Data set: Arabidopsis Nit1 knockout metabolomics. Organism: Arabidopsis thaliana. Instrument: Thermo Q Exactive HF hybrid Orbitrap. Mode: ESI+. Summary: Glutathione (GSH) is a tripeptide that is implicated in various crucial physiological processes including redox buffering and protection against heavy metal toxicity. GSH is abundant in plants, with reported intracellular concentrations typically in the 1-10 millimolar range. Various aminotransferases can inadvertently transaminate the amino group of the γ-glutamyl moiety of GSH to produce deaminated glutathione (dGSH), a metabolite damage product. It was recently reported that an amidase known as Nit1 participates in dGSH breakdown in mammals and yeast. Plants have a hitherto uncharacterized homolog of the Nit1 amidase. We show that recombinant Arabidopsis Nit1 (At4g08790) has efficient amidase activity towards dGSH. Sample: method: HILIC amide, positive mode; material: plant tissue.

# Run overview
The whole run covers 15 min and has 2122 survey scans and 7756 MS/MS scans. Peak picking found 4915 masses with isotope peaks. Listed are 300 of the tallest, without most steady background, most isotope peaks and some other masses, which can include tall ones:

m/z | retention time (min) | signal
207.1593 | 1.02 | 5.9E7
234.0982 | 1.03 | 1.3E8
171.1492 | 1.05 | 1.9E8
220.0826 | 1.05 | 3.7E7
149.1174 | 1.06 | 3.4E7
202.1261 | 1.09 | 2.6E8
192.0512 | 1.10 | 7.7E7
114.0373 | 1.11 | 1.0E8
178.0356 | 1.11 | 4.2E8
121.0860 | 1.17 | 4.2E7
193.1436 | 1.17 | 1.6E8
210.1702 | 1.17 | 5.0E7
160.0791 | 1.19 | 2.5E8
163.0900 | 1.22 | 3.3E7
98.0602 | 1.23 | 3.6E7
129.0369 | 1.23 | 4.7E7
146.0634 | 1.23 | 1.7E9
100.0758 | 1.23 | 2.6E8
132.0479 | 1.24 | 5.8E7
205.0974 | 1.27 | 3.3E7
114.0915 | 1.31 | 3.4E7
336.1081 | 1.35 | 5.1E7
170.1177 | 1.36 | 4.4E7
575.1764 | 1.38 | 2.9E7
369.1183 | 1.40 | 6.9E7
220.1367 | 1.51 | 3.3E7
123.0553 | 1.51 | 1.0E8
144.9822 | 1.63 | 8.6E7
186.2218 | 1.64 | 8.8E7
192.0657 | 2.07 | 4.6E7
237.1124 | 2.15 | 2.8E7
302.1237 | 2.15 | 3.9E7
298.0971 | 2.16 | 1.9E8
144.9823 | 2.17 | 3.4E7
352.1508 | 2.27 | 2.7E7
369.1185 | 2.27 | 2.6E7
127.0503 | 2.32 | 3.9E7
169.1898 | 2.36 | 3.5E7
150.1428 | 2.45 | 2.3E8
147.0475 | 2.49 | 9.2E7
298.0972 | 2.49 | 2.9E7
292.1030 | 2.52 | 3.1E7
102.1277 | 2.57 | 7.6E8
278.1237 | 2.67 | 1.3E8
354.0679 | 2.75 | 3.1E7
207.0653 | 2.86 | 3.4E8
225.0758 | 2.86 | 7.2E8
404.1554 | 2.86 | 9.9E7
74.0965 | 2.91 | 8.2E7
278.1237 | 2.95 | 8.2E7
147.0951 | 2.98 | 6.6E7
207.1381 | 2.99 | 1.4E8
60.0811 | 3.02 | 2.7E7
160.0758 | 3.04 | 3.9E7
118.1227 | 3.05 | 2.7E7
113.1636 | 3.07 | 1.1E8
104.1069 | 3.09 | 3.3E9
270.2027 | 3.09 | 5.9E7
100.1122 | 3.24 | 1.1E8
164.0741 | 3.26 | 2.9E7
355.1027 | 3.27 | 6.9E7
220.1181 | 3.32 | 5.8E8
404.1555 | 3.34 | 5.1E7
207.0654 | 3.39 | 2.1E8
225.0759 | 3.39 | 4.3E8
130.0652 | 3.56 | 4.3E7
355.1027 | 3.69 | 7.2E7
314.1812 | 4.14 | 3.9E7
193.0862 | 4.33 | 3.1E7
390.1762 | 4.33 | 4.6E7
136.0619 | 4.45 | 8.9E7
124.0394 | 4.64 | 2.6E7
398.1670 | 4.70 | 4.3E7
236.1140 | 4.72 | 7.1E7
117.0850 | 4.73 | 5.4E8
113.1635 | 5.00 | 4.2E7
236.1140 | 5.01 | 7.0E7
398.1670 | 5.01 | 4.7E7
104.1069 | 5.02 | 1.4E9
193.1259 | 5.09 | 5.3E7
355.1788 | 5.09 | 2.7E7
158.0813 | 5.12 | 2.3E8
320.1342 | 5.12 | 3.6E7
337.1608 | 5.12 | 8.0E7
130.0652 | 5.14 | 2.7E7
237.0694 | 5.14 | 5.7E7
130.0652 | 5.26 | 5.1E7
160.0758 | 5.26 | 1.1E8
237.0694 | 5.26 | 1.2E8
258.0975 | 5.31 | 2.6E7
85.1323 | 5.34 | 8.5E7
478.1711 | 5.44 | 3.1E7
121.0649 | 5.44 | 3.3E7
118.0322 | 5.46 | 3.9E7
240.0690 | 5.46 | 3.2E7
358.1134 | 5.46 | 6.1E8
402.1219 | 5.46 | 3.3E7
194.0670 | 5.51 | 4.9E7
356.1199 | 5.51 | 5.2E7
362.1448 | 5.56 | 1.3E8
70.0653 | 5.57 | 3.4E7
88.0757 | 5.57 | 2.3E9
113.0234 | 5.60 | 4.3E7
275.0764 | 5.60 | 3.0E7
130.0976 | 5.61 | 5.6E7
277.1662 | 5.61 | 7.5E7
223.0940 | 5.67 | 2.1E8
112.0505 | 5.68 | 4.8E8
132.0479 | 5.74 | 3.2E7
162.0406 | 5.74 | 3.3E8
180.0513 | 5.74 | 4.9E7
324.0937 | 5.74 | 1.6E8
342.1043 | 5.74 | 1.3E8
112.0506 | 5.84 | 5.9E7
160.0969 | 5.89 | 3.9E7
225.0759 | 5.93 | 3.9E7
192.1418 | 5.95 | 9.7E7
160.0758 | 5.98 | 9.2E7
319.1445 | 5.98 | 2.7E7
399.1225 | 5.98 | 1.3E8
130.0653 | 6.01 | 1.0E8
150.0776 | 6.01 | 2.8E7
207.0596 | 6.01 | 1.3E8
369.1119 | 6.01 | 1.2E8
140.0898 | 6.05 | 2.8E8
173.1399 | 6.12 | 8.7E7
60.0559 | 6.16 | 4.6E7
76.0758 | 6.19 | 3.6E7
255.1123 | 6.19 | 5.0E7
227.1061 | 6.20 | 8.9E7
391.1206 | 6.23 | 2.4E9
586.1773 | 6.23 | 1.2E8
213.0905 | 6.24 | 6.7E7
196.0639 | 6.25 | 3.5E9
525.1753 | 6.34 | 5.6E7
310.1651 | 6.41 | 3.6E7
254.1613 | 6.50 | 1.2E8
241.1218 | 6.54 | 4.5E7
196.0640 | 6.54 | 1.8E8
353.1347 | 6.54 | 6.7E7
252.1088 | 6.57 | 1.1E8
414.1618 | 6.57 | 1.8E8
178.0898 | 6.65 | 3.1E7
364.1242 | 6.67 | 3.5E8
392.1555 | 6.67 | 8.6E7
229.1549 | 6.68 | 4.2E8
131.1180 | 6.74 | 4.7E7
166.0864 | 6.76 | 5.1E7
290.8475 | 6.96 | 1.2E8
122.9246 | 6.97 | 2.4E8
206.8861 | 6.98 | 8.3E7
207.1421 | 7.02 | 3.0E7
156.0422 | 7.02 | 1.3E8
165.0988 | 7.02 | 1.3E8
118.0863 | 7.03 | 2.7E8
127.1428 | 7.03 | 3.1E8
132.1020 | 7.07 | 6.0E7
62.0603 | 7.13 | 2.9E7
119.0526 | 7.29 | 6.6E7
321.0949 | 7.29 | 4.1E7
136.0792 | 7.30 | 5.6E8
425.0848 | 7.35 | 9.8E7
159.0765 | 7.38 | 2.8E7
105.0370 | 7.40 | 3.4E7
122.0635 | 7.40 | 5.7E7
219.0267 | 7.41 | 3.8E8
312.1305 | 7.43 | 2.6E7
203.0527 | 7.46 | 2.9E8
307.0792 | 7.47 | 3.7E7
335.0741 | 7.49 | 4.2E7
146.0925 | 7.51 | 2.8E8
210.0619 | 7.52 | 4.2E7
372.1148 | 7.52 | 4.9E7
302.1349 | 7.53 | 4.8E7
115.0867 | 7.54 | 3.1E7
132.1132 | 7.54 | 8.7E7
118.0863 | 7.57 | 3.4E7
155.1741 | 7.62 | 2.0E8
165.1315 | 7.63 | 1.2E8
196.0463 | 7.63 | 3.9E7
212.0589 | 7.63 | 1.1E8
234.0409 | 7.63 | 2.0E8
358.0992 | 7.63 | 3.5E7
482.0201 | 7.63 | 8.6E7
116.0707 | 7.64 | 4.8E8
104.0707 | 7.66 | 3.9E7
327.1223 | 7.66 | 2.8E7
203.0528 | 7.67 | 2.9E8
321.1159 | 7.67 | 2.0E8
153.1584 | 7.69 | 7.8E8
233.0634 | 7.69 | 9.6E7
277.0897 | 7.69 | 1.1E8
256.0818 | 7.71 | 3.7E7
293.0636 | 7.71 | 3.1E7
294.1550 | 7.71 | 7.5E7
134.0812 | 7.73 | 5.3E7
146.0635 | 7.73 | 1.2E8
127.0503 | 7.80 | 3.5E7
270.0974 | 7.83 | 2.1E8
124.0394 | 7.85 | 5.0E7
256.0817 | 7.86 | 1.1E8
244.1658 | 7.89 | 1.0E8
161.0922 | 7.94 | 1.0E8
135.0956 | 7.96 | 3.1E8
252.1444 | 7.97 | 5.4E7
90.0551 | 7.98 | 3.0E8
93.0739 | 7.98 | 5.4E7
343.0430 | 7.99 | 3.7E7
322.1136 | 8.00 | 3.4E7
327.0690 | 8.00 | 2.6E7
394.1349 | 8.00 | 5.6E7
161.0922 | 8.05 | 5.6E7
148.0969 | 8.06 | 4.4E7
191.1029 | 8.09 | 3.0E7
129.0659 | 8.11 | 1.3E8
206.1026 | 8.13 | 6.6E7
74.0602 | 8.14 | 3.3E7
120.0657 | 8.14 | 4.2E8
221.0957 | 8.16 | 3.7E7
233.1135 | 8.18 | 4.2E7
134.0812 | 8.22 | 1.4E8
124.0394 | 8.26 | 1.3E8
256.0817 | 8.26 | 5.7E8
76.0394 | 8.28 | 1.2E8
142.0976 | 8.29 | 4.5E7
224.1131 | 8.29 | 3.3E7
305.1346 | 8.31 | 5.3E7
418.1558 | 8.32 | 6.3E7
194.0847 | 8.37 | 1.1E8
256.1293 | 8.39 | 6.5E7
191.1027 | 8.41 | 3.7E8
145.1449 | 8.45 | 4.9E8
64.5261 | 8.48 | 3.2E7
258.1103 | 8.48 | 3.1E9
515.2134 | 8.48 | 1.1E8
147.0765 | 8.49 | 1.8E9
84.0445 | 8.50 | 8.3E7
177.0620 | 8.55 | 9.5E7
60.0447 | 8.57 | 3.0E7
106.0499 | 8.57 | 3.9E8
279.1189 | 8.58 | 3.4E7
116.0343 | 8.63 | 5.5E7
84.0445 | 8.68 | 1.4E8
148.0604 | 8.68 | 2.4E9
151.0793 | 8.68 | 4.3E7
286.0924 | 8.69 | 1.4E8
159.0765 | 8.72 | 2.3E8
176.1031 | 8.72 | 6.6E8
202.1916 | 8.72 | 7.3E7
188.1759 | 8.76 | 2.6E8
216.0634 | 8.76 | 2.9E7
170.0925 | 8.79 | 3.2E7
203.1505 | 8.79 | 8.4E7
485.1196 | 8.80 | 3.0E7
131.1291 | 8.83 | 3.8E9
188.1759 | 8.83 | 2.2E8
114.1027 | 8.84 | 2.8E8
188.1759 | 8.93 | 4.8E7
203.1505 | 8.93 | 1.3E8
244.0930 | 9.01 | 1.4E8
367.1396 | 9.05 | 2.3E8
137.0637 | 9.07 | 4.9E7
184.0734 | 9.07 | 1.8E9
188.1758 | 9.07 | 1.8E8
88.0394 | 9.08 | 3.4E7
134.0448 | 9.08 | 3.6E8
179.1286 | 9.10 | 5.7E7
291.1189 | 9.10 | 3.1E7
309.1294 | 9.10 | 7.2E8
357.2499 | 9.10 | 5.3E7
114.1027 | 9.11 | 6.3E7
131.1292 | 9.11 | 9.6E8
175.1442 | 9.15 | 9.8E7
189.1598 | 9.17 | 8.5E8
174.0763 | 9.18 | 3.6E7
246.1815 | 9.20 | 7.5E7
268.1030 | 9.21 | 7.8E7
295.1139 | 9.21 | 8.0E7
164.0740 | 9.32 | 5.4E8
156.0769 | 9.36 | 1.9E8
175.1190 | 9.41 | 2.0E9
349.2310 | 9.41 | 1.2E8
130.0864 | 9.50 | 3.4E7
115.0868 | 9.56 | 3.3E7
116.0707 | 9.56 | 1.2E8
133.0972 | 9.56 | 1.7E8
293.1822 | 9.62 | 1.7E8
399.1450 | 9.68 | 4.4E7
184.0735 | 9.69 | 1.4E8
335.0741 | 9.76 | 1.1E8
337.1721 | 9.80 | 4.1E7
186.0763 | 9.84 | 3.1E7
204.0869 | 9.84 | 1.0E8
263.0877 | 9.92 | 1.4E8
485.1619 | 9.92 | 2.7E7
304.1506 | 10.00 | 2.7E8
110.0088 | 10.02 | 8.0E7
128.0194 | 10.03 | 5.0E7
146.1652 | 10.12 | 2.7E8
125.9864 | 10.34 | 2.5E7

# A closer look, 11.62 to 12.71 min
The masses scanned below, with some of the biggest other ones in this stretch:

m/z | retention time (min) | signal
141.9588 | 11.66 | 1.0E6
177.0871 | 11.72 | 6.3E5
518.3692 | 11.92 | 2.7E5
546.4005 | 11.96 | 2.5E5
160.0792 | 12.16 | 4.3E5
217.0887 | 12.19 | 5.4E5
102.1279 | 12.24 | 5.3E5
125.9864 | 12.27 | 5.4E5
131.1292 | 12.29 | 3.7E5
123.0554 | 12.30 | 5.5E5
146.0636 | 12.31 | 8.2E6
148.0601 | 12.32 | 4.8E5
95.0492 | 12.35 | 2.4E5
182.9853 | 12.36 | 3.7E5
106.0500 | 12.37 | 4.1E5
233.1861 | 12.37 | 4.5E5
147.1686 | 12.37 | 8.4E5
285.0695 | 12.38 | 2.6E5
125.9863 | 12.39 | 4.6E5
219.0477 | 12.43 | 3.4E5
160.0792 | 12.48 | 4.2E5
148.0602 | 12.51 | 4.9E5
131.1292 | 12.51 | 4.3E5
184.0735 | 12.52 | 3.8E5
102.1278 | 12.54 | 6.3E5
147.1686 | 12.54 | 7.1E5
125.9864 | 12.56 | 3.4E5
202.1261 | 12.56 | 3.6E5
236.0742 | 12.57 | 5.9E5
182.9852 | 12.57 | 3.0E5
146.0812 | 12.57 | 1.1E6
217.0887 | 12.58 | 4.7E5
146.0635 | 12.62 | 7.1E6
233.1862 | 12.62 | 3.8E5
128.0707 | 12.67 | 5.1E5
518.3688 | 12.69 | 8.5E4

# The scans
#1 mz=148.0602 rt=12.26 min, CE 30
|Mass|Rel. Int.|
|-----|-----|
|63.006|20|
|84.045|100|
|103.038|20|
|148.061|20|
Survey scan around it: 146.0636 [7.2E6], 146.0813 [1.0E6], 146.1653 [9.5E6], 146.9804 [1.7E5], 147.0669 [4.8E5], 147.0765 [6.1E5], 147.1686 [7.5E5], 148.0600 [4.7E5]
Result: Likely glutamic acid, NC(CCC(=O)O)C(=O)O (C5H9NO4, [M+H]+). This scan alone may not settle the call.
Fragment ions: 148.061: C5H10NO4+ precursor | 84.045: C4H6NO+
Candidates for C5H9NO4 [M+H]+, with the chance of each: glutamic acid, NC(CCC(=O)O)C(=O)O 0.88 | something else 0.12

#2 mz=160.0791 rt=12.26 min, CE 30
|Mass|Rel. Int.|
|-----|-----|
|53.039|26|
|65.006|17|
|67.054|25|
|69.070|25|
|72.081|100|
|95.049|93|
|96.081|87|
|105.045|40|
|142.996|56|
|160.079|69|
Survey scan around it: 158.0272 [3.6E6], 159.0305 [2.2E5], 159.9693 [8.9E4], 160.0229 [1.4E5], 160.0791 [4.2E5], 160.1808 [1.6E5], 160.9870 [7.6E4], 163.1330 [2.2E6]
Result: Likely 6-methylsulfinylhexanenitrile, C[S+]([O-])CCCCCC#N (C7H13NOS, [M+H]+). The spectrum may be mixed.
Fragment ions: 160.079: C7H14NOS+ precursor | 96.081: C6H10N+ (*CCCCCC#N) | 95.049: C6H7O+ | 72.081: C4H10N+ | 69.070: C5H9+ | 67.054: C5H7+ | 65.006: CH5OS+ | 53.039: C4H5+
Candidates for C7H13NOS [M+H]+, with the chance of each: 6-methylsulfinylhexanenitrile, C[S+]([O-])CCCCCC#N 0.72 | something else 0.28

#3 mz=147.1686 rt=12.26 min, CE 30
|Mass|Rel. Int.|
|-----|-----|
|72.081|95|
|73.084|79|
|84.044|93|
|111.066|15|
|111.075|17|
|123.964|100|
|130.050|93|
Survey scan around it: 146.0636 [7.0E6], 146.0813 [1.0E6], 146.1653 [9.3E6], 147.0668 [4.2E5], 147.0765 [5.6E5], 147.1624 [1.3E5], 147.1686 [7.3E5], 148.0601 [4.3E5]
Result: Ion formula C7H20N3+; adduct and structure open. The selected precursor is its M+1 isotope peak. The spectrum may be mixed.

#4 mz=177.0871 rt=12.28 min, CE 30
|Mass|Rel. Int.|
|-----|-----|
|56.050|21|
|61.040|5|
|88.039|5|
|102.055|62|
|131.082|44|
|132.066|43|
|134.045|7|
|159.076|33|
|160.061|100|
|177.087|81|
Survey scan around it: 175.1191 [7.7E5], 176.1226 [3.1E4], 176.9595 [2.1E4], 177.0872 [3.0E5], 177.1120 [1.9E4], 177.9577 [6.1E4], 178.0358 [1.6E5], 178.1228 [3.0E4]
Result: Likely 2-[2-aminoethyl(carboxymethyl)amino]acetic acid, NCCN(CC(=O)O)CC(=O)O (C6H12N2O4, [M+H]+).
Fragment ions: 177.087: C6H13N2O4+ precursor | 160.061: C6H10NO4+ | 159.076: C6H11N2O3+ | 134.045: C4H8NO4+ | 132.066: C5H10NO3+ | 131.082: C5H11N2O2+ | 102.055: C4H8NO2+ | 88.039: C3H6NO2+ | 56.050: C3H6N+
Candidates for C6H12N2O4 [M+H]+, with the chance of each: 2-[2-aminoethyl(carboxymethyl)amino]acetic acid, NCCN(CC(=O)O)CC(=O)O 0.71 | Ethylenediaminediacetic acid, O=C(O)CNCCNCC(=O)O 0.04 | something else 0.25

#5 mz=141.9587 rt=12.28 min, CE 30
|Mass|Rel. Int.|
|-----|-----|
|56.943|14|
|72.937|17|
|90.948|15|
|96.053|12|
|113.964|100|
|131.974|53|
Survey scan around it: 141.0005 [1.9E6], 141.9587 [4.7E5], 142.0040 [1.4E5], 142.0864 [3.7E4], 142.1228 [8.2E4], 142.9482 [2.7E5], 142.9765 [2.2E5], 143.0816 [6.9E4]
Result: Likely inorganic or metal-containing ion.

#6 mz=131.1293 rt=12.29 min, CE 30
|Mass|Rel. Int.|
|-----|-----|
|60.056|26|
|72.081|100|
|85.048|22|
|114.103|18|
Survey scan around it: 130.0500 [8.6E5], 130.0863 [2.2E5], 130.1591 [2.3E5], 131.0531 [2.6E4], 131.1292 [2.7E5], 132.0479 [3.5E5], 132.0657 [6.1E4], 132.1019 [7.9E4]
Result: Likely Agmatine, N=C(N)NCCCCN or a close isomer (C5H14N4, [M+H]+).
Fragment ions: 114.103: C5H12N3+ | 72.081: C4H10N+
Candidates for C5H14N4 [M+H]+, with the chance of each: Agmatine, N=C(N)NCCCCN 0.47 | something else 0.53

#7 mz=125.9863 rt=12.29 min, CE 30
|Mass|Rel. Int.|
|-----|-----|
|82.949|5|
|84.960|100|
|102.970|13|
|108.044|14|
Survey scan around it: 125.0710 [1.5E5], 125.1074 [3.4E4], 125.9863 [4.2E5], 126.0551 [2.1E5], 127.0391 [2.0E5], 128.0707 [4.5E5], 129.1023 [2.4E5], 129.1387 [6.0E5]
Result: Reads as calcium adduct ion (CaC3H4NO2+).

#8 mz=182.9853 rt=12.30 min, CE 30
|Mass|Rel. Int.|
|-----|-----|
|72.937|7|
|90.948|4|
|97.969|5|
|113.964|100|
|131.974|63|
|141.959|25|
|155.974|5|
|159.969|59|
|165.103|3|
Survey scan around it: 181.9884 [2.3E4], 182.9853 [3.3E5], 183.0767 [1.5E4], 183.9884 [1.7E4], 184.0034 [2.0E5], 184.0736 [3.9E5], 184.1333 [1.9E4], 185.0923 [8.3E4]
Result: Likely inorganic or metal-containing ion.

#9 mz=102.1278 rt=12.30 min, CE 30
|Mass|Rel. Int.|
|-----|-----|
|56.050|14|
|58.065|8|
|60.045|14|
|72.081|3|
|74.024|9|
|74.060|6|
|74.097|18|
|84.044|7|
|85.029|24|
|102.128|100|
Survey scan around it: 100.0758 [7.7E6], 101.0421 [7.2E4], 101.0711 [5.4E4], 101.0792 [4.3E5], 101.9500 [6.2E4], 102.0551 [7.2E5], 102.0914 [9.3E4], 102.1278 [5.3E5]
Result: Ion formula C6H16N+; adduct and structure open. The spectrum may be mixed.

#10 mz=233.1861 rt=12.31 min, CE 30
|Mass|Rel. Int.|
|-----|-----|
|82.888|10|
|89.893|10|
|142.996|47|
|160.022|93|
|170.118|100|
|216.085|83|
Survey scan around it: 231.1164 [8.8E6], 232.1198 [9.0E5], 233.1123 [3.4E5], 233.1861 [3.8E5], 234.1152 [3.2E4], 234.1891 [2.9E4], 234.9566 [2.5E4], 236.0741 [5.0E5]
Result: Tentative composition C11H25N2O3+. Much of the strong signal is not assigned to this ion.

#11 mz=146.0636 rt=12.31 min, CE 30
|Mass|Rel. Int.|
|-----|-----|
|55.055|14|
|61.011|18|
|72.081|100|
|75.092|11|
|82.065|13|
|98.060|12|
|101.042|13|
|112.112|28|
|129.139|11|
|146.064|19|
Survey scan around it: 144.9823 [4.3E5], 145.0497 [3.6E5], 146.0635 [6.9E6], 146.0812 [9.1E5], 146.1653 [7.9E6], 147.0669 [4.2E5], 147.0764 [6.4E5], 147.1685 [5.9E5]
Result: Ion C6H12NOS+, likely [M+H]+ of C6H11NOS; structure open. The spectrum may be mixed.
Fragment ions: 146.064: C6H12NOS+ precursor | 101.042: C5H9S+ | 98.060: C5H8NO+ | 82.065: C5H8N+ | 72.081: C4H10N+ | 61.011: C2H5S+ | 55.055: C4H7+
Candidates for C6H11NOS [M+H]+, with the chance of each: 2-propan-2-yl-1,3-thiazolidin-4-one, CC(C)C1NC(=O)CS1 0.12 | 6,6-dimethylthiomorpholin-3-one, CC1(C)CNC(=O)CS1 0.05 | 2-propyl-1,3-thiazolidin-4-one, CCCC1NC(=O)CS1 0.04 | something else 0.79

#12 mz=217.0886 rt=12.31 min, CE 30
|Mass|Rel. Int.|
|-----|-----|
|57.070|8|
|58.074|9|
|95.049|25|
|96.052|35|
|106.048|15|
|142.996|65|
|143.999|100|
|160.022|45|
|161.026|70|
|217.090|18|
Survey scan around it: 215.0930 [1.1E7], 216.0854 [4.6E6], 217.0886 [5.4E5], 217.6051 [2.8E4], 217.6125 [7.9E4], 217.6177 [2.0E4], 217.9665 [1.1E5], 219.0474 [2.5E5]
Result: Reads as magnesium adduct ion (MgC4H16N3O4Na+).

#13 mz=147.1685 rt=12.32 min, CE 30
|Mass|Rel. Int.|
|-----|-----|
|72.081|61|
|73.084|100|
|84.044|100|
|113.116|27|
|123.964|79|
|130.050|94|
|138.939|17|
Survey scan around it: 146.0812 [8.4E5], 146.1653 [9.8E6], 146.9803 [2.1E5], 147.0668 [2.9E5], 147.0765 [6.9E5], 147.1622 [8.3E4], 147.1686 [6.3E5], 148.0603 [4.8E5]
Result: Ion formula C7H20N3+; adduct and structure open. The selected precursor is its M+1 isotope peak. The spectrum may be mixed.

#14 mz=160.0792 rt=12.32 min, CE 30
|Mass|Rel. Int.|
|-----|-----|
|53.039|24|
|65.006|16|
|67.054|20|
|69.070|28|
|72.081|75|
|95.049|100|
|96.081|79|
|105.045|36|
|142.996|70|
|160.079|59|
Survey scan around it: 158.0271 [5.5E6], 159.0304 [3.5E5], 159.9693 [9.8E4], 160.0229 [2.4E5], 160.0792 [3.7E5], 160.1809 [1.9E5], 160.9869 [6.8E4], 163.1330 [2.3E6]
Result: Likely 6-methylsulfinylhexanenitrile, C[S+]([O-])CCCCCC#N (C7H13NOS, [M+H]+). The spectrum may be mixed.
Fragment ions: 160.079: C7H14NOS+ precursor | 96.081: C6H10N+ (*CCCCCC#N) | 95.049: C6H7O+ | 72.081: C4H10N+ | 69.070: C5H9+ | 67.054: C5H7+ | 65.006: CH5OS+ | 53.039: C4H5+
Candidates for C7H13NOS [M+H]+, with the chance of each: 6-methylsulfinylhexanenitrile, C[S+]([O-])CCCCCC#N 0.71 | something else 0.29

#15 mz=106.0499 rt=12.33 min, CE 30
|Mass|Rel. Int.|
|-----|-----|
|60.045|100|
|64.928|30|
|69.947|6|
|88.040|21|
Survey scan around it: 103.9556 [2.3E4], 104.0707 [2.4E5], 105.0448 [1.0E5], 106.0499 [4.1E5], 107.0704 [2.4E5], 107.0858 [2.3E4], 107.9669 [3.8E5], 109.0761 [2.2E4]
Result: Tentatively SERINE, NC(CO)C(=O)O (C3H7NO3, [M+H]+).
Fragment ions: 88.040: C3H6NO2+ | 60.045: C2H6NO+
Candidates for C3H7NO3 [M+H]+, with the chance of each: SERINE, NC(CO)C(=O)O 0.62 | something else 0.38

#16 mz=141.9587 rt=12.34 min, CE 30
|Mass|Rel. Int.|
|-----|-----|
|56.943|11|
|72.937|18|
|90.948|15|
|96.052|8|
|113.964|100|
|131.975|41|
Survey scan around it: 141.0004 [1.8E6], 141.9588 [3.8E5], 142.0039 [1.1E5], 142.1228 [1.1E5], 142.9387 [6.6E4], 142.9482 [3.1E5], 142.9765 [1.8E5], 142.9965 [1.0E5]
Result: Likely inorganic or metal-containing ion.

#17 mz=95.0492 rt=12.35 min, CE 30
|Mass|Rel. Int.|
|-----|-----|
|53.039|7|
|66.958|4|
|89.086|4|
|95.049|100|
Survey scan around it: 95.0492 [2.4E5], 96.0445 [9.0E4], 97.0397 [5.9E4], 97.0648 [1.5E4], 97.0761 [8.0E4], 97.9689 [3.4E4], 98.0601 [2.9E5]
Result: Tentative composition C6H7O+. Possibly formed in the source.

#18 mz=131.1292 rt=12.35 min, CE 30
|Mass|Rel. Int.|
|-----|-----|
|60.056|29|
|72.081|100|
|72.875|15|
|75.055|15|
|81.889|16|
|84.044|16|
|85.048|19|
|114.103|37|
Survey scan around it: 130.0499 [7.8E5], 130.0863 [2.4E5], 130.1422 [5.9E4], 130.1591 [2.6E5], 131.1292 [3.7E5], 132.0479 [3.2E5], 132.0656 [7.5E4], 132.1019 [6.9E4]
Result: Tentatively Agmatine, N=C(N)NCCCCN (C5H14N4, [M+H]+).
Fragment ions: 114.103: C5H12N3+ | 72.081: C4H10N+
Candidates for C5H14N4 [M+H]+, with the chance of each: Agmatine, N=C(N)NCCCCN 0.68 | something else 0.32

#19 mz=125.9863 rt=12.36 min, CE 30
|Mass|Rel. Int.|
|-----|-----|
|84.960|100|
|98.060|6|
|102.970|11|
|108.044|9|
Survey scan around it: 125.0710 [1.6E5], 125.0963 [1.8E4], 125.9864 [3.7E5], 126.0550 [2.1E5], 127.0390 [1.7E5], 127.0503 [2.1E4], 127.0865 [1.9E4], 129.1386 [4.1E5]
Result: Reads as calcium adduct ion (CaC3H4NO2+).

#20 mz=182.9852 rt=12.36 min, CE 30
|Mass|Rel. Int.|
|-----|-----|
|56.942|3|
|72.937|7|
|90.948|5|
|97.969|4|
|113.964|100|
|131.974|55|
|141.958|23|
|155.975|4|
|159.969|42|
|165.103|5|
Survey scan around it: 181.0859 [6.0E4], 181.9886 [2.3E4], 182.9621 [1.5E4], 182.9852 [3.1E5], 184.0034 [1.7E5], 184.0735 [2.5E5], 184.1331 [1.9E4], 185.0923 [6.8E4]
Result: Likely inorganic or metal-containing ion.

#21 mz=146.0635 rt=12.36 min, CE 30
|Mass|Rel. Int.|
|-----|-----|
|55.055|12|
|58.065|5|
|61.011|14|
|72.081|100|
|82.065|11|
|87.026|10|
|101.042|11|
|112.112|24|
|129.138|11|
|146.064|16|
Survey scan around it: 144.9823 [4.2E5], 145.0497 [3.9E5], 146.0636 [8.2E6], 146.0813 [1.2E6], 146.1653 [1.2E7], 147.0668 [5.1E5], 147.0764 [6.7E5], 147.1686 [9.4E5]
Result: Ion C6H12NOS+, likely [M+H]+ of C6H11NOS; structure open. The spectrum may be mixed.
Fragment ions: 146.064: C6H12NOS+ precursor | 101.042: C5H9S+ | 87.026: C4H7S+ | 82.065: C5H8N+ | 72.081: C4H10N+ | 61.011: C2H5S+ | 58.065: C3H8N+ | 55.055: C4H7+
Candidates for C6H11NOS [M+H]+, with the chance of each: 5-methylsulfinylpentyl nitrile, C[S+]([O-])CCCCC#N 0.53 | something else 0.47

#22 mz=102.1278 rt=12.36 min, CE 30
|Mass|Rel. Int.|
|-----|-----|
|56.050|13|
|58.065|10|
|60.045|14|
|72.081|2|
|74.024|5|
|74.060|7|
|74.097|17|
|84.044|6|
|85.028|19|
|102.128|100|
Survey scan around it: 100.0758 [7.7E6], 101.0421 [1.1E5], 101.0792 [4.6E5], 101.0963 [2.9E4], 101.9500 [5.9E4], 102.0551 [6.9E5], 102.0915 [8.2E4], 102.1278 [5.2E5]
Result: Ion formula C6H16N+; adduct and structure open. The spectrum may be mixed.

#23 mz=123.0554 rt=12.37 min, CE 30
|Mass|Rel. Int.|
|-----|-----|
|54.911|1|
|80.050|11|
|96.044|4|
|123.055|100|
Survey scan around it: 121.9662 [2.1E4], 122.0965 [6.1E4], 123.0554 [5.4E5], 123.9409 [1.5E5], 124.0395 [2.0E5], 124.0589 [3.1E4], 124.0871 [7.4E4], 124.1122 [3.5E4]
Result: Tentatively Nicotinamide, NC(=O)c1cccnc1 or a related isomer (C6H6N2O, [M+H]+).
Fragment ions: 123.055: C6H7N2O+ precursor | 96.044: C5H6NO+ | 80.050: C5H6N+
Candidates for C6H6N2O [M+H]+, with the chance of each: Nicotinamide, NC(=O)c1cccnc1 0.48 | Isonicotinamide, NC(=O)c1ccncc1 0.19 | something else 0.33

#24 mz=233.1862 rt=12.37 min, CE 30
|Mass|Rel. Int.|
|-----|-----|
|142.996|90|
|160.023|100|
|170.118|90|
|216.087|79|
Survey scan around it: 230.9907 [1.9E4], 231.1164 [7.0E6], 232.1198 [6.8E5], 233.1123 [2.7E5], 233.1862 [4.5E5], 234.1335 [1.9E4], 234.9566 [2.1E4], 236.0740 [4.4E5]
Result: Tentative composition C11H25N2O3+. Much of the strong signal is not assigned to this ion.

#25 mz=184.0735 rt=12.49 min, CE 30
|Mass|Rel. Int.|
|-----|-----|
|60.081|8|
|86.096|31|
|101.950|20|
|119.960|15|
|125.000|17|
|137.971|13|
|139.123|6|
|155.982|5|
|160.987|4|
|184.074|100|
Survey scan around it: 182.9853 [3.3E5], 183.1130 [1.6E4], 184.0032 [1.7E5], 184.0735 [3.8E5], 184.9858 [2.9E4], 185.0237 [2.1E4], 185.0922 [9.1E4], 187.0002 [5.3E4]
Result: [M]+ of C5H15NO4P: Phosphocholine, C[N+](C)(C)CCOP(=O)([O-])O.

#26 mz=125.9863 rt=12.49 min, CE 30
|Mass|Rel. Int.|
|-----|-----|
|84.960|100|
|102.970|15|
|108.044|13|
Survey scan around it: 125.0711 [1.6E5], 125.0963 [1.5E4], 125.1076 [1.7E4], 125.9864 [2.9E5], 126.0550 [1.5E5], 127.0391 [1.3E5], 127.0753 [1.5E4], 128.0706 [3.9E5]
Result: Reads as calcium adduct ion (CaC3H4NO2+).

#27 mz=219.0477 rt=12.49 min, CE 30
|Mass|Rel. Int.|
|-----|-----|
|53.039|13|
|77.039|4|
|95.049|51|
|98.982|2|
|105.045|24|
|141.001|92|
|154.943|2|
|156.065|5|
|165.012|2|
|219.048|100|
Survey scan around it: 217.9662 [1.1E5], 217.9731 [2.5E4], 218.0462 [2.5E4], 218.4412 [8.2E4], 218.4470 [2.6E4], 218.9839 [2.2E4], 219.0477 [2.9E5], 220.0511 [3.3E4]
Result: Likely Diphenylsulfone, O=S(=O)(c1ccccc1)c1ccccc1 (C12H10O2S, [M+H]+). Likely class: Benzene and substituted derivatives.
Fragment ions: 219.048: C12H11O2S+ precursor | 141.001: C6H5O2S+ (*S(=O)(=O)c1ccccc1) | 95.049: C6H7O+ | 77.039: C6H5+ phenyl | 53.039: C4H5+
Candidates for C12H10O2S [M+H]+, with the chance of each: Diphenylsulfone, O=S(=O)(c1ccccc1)c1ccccc1 0.90 | something else 0.10

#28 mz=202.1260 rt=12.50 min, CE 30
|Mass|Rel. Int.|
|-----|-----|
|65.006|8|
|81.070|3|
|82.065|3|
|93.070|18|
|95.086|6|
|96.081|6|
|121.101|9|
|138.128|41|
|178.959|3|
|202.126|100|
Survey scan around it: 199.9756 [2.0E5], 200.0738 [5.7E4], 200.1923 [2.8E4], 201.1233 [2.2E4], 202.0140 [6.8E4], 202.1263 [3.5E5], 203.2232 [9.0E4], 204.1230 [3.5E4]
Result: Likely 9-methanesulfinylnonanenitrile, C[S+]([O-])CCCCCCCCC#N (C10H19NOS, [M+H]+).
Fragment ions: 202.126: C10H20NOS+ precursor | 138.128: C9H16N+ (*CCCCCCCCC#N) | 121.101: C9H13+ | 96.081: C6H10N+ (*CCCCCC#N) | 95.086: C7H11+ | 93.070: C7H9+ | 82.065: C5H8N+ (*CCCCC#N) | 81.070: C6H9+ | 65.006: CH5OS+
Candidates for C10H19NOS [M+H]+, with the chance of each: 9-methanesulfinylnonanenitrile, C[S+]([O-])CCCCCCCCC#N 0.78 | something else 0.22

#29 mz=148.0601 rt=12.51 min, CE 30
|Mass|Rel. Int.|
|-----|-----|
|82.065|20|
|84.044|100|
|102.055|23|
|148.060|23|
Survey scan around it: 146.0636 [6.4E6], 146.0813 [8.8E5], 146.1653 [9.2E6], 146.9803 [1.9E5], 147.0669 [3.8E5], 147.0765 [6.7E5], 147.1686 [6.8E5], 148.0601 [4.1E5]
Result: Likely glutamic acid, NC(CCC(=O)O)C(=O)O (C5H9NO4, [M+H]+). This scan alone may not settle the call.
Fragment ions: 148.060: C5H10NO4+ precursor | 102.055: C4H8NO2+ | 84.044: C4H6NO+
Candidates for C5H9NO4 [M+H]+, with the chance of each: glutamic acid, NC(CCC(=O)O)C(=O)O 0.88 | something else 0.12

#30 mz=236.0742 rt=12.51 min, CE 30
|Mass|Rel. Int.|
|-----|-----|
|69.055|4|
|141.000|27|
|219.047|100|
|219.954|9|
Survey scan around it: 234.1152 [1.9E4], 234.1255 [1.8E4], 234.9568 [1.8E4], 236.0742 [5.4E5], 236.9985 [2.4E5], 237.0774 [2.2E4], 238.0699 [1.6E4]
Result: Tentative composition C12H14NO2S+.
Fragment ions: 219.047: C12H11O2S+ | 141.000: C6H5O2S+

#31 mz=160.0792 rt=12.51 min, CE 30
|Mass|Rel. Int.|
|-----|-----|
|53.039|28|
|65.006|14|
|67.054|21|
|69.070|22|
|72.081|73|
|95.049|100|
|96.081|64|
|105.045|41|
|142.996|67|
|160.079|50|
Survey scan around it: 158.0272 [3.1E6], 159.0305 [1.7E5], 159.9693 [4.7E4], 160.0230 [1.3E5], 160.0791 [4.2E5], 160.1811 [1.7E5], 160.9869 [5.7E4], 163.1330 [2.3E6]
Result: Likely 6-methylsulfinylhexanenitrile, C[S+]([O-])CCCCCC#N (C7H13NOS, [M+H]+).
Fragment ions: 160.079: C7H14NOS+ precursor | 96.081: C6H10N+ (*CCCCCC#N) | 95.049: C6H7O+ | 72.081: C4H10N+ | 69.070: C5H9+ | 67.054: C5H7+ | 65.006: CH5OS+ | 53.039: C4H5+
Candidates for C7H13NOS [M+H]+, with the chance of each: 6-methylsulfinylhexanenitrile, C[S+]([O-])CCCCCC#N 0.72 | something else 0.28

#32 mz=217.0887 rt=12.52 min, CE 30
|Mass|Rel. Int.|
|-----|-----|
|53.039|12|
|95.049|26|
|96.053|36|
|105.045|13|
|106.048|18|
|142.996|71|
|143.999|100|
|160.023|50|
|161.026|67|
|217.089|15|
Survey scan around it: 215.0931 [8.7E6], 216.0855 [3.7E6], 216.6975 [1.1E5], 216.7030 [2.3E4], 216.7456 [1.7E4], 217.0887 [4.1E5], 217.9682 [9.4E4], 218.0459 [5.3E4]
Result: Reads as magnesium adduct ion (MgC4H16N3O4Na+).

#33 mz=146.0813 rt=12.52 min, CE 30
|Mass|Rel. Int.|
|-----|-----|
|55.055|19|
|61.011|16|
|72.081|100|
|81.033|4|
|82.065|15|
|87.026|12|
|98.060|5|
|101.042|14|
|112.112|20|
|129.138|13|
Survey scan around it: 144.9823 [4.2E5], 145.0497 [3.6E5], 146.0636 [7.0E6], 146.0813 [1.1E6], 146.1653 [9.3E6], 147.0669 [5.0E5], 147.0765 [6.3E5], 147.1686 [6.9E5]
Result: Ion C6H12NO3+, likely [M+H]+ of C6H11NO3; structure open. Likely class: Carboxylic acids and derivatives. The spectrum may be mixed.
Fragment ions: 98.060: C5H8NO+ | 82.065: C5H8N+ | 81.033: C5H5O+ | 72.081: C4H10N+ | 55.055: C4H7+
Candidates for C6H11NO3 [M+H]+, with the chance of each: 2-formamido-3-methylbutanoic acid, CC(C)C(NC=O)C(=O)O 0.07 | 3-amino-4-methyl-2-oxopentanoic acid, CC(C)C(N)C(=O)C(=O)O 0.05 | N-Isobutyrylglycine, CC(C)C(=O)NCC(=O)O 0.04 | something else 0.84

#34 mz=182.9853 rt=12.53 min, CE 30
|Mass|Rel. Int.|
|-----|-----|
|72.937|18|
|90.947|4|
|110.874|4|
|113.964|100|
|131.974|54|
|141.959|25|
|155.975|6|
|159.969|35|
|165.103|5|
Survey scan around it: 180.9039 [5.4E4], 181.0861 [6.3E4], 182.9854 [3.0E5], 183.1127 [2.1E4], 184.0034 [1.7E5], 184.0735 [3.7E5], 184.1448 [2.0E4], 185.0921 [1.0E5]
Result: Likely inorganic or metal-containing ion.

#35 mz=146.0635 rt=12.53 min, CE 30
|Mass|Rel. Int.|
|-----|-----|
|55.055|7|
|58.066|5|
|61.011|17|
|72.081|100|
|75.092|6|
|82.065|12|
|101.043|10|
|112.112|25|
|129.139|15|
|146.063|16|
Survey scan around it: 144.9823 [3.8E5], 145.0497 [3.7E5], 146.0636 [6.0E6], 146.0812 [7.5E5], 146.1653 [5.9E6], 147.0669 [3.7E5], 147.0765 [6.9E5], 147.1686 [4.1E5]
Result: Ion C6H12NOS+, likely [M+H]+ of C6H11NOS; structure open. The spectrum may be mixed.
Fragment ions: 146.063: C6H12NOS+ precursor | 101.043: C5H9S+ | 82.065: C5H8N+ | 72.081: C4H10N+ | 61.011: C2H5S+ | 58.066: C3H8N+ | 55.055: C4H7+
Candidates for C6H11NOS [M+H]+, with the chance of each: 2-propan-2-yl-1,3-thiazolidin-4-one, CC(C)C1NC(=O)CS1 0.12 | 6,6-dimethylthiomorpholin-3-one, CC1(C)CNC(=O)CS1 0.05 | 2-propyl-1,3-thiazolidin-4-one, CCCC1NC(=O)CS1 0.04 | something else 0.79

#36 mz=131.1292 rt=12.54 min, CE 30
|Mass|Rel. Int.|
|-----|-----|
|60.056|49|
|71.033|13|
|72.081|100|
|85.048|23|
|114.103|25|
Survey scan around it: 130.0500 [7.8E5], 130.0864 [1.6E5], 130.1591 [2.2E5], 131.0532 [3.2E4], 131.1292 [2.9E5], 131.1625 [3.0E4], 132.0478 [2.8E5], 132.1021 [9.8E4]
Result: Likely Agmatine, N=C(N)NCCCCN or a close isomer (C5H14N4, [M+H]+). Likely class: Organonitrogen compounds.
Fragment ions: 114.103: C5H12N3+ | 72.081: C4H10N+
Candidates for C5H14N4 [M+H]+, with the chance of each: Agmatine, N=C(N)NCCCCN 0.47 | something else 0.53

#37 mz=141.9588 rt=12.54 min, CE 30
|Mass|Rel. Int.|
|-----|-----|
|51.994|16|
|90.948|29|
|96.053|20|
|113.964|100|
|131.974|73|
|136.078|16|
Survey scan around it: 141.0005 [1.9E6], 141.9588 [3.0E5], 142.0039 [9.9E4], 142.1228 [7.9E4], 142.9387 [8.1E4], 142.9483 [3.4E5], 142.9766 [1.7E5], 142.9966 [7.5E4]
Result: Likely inorganic or metal-containing ion.

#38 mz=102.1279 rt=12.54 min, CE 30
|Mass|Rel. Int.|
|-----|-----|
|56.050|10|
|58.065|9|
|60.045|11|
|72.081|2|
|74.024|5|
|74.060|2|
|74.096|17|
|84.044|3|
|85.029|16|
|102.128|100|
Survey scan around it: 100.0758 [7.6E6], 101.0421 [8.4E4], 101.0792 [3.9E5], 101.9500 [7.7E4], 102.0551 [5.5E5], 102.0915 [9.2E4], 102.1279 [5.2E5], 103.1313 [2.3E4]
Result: Tentatively Triethylamine, CCN(CC)CC (C6H15N, [M+H]+). The spectrum may be mixed.

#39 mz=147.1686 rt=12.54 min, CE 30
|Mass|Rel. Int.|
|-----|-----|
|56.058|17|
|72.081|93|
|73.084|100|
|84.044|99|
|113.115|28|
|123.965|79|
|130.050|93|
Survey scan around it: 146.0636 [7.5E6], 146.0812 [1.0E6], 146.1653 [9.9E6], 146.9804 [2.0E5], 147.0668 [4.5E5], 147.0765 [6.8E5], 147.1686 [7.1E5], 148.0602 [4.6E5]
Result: Ion formula C7H20N3+; adduct and structure open. The selected precursor is its M+1 isotope peak. The spectrum may be mixed.

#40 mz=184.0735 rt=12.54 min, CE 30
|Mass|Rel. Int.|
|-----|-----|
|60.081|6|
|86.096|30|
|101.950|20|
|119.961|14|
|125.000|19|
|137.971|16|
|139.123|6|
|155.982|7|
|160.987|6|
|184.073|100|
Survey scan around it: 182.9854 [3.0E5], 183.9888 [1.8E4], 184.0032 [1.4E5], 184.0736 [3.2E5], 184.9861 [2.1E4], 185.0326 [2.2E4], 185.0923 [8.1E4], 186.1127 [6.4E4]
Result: [M]+ of C5H15NO4P: Phosphocholine, C[N+](C)(C)CCOP(=O)([O-])O.

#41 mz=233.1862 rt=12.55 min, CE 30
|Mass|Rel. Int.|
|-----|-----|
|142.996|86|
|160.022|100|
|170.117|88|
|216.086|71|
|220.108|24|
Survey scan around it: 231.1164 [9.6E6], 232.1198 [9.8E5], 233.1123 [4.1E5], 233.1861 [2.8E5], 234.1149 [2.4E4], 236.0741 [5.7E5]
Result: Tentative composition C11H25N2O3+. Much of the strong signal is not assigned to this ion. The spectrum may be mixed.

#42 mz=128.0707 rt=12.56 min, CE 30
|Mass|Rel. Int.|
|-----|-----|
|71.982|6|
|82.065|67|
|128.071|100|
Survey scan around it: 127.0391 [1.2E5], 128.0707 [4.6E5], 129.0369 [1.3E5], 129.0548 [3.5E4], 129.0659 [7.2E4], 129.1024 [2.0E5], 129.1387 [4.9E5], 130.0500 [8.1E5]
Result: Ion C6H10NO2+, likely [M+H]+ of C6H9NO2; structure open. This scan alone may not settle the call.
Fragment ions: 128.071: C6H10NO2+ precursor | 82.065: C5H8N+

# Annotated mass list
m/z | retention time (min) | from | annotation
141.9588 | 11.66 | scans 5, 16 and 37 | probably an inorganic or metal-containing ion
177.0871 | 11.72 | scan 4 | likely 2-[2-aminoethyl(carboxymethyl)amino]acetic acid, C6H12N2O4 [M+H]+, usually a lab contaminant
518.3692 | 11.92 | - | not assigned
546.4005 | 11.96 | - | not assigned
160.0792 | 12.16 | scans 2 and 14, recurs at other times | likely 6-methylsulfinylhexanenitrile, C7H13NOS [M+H]+ (the spectrum may be mixed) (perhaps background, or a peak's tail)
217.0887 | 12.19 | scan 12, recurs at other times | probably a magnesium adduct ion (perhaps background, or a peak's tail)
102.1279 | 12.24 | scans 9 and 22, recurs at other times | probably C6H16N+ (the spectrum may be mixed) (perhaps background, or a peak's tail)
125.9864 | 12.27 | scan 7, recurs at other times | probably a calcium adduct ion (perhaps background, or a peak's tail)
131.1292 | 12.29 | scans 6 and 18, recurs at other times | likely Agmatine or an isomer, C5H14N4 [M+H]+ (perhaps background, or a peak's tail)
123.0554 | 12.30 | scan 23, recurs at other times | tentatively Nicotinamide or an isomer, C6H6N2O [M+H]+ (perhaps background, or a peak's tail)
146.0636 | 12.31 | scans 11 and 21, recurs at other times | probably C6H11NOS [M+H]+ (the spectrum may be mixed) (perhaps background, or a peak's tail)
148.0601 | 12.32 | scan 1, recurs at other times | likely glutamic acid, C5H9NO4 [M+H]+ (perhaps background, or a peak's tail)
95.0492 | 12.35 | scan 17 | tentatively C6H7O+
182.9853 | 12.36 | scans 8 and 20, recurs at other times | probably an inorganic or metal-containing ion (perhaps background, or a peak's tail)
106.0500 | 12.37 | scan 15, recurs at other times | tentatively SERINE, C3H7NO3 [M+H]+ (perhaps background, or a peak's tail)
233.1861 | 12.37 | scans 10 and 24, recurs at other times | tentatively C11H25N2O3+ (the spectrum may be mixed) (perhaps background, or a peak's tail)
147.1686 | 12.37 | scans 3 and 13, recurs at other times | perhaps an isotope peak of C7H20N3+ (perhaps background, or a peak's tail)
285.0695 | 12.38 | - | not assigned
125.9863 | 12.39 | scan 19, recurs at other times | probably a calcium adduct ion (perhaps background, or a peak's tail)
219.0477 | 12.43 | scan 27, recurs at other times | likely Diphenylsulfone, C12H10O2S [M+H]+, usually a lab contaminant (perhaps background, or a peak's tail)
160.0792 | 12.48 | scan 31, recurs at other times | likely 6-methylsulfinylhexanenitrile, C7H13NOS [M+H]+ (perhaps background, or a peak's tail)
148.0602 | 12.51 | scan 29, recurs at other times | likely glutamic acid, C5H9NO4 [M+H]+ (perhaps background, or a peak's tail)
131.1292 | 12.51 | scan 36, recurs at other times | likely Agmatine or an isomer, C5H14N4 [M+H]+ (perhaps background, or a peak's tail)
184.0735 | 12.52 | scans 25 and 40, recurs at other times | likely Phosphocholine, C5H15NO4P [M]+ (perhaps background, or a peak's tail)
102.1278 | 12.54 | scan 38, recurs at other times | tentatively Triethylamine, C6H15N [M+H]+ (the spectrum may be mixed), usually a lab contaminant (perhaps background, or a peak's tail)
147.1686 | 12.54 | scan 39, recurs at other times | perhaps an isotope peak of C7H20N3+ (perhaps background, or a peak's tail)
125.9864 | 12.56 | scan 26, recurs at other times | probably a calcium adduct ion (perhaps background, or a peak's tail)
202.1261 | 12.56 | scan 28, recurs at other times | likely 9-methanesulfinylnonanenitrile, C10H19NOS [M+H]+ (perhaps background, or a peak's tail)
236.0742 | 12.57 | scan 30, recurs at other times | tentatively C12H14NO2S+ (perhaps background, or a peak's tail)
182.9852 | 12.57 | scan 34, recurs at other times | probably an inorganic or metal-containing ion (perhaps background, or a peak's tail)
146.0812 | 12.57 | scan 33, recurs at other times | probably C6H11NO3 [M+H]+ (the spectrum may be mixed) (perhaps background, or a peak's tail)
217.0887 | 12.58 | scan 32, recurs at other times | probably a magnesium adduct ion (perhaps background, or a peak's tail)
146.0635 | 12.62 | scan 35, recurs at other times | probably C6H11NOS [M+H]+ (the spectrum may be mixed) (perhaps background, or a peak's tail)
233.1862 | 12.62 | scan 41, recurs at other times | tentatively C11H25N2O3+ (the spectrum may be mixed) (perhaps background, or a peak's tail)
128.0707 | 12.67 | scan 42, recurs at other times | probably C6H9NO2 [M+H]+ (perhaps background, or a peak's tail)
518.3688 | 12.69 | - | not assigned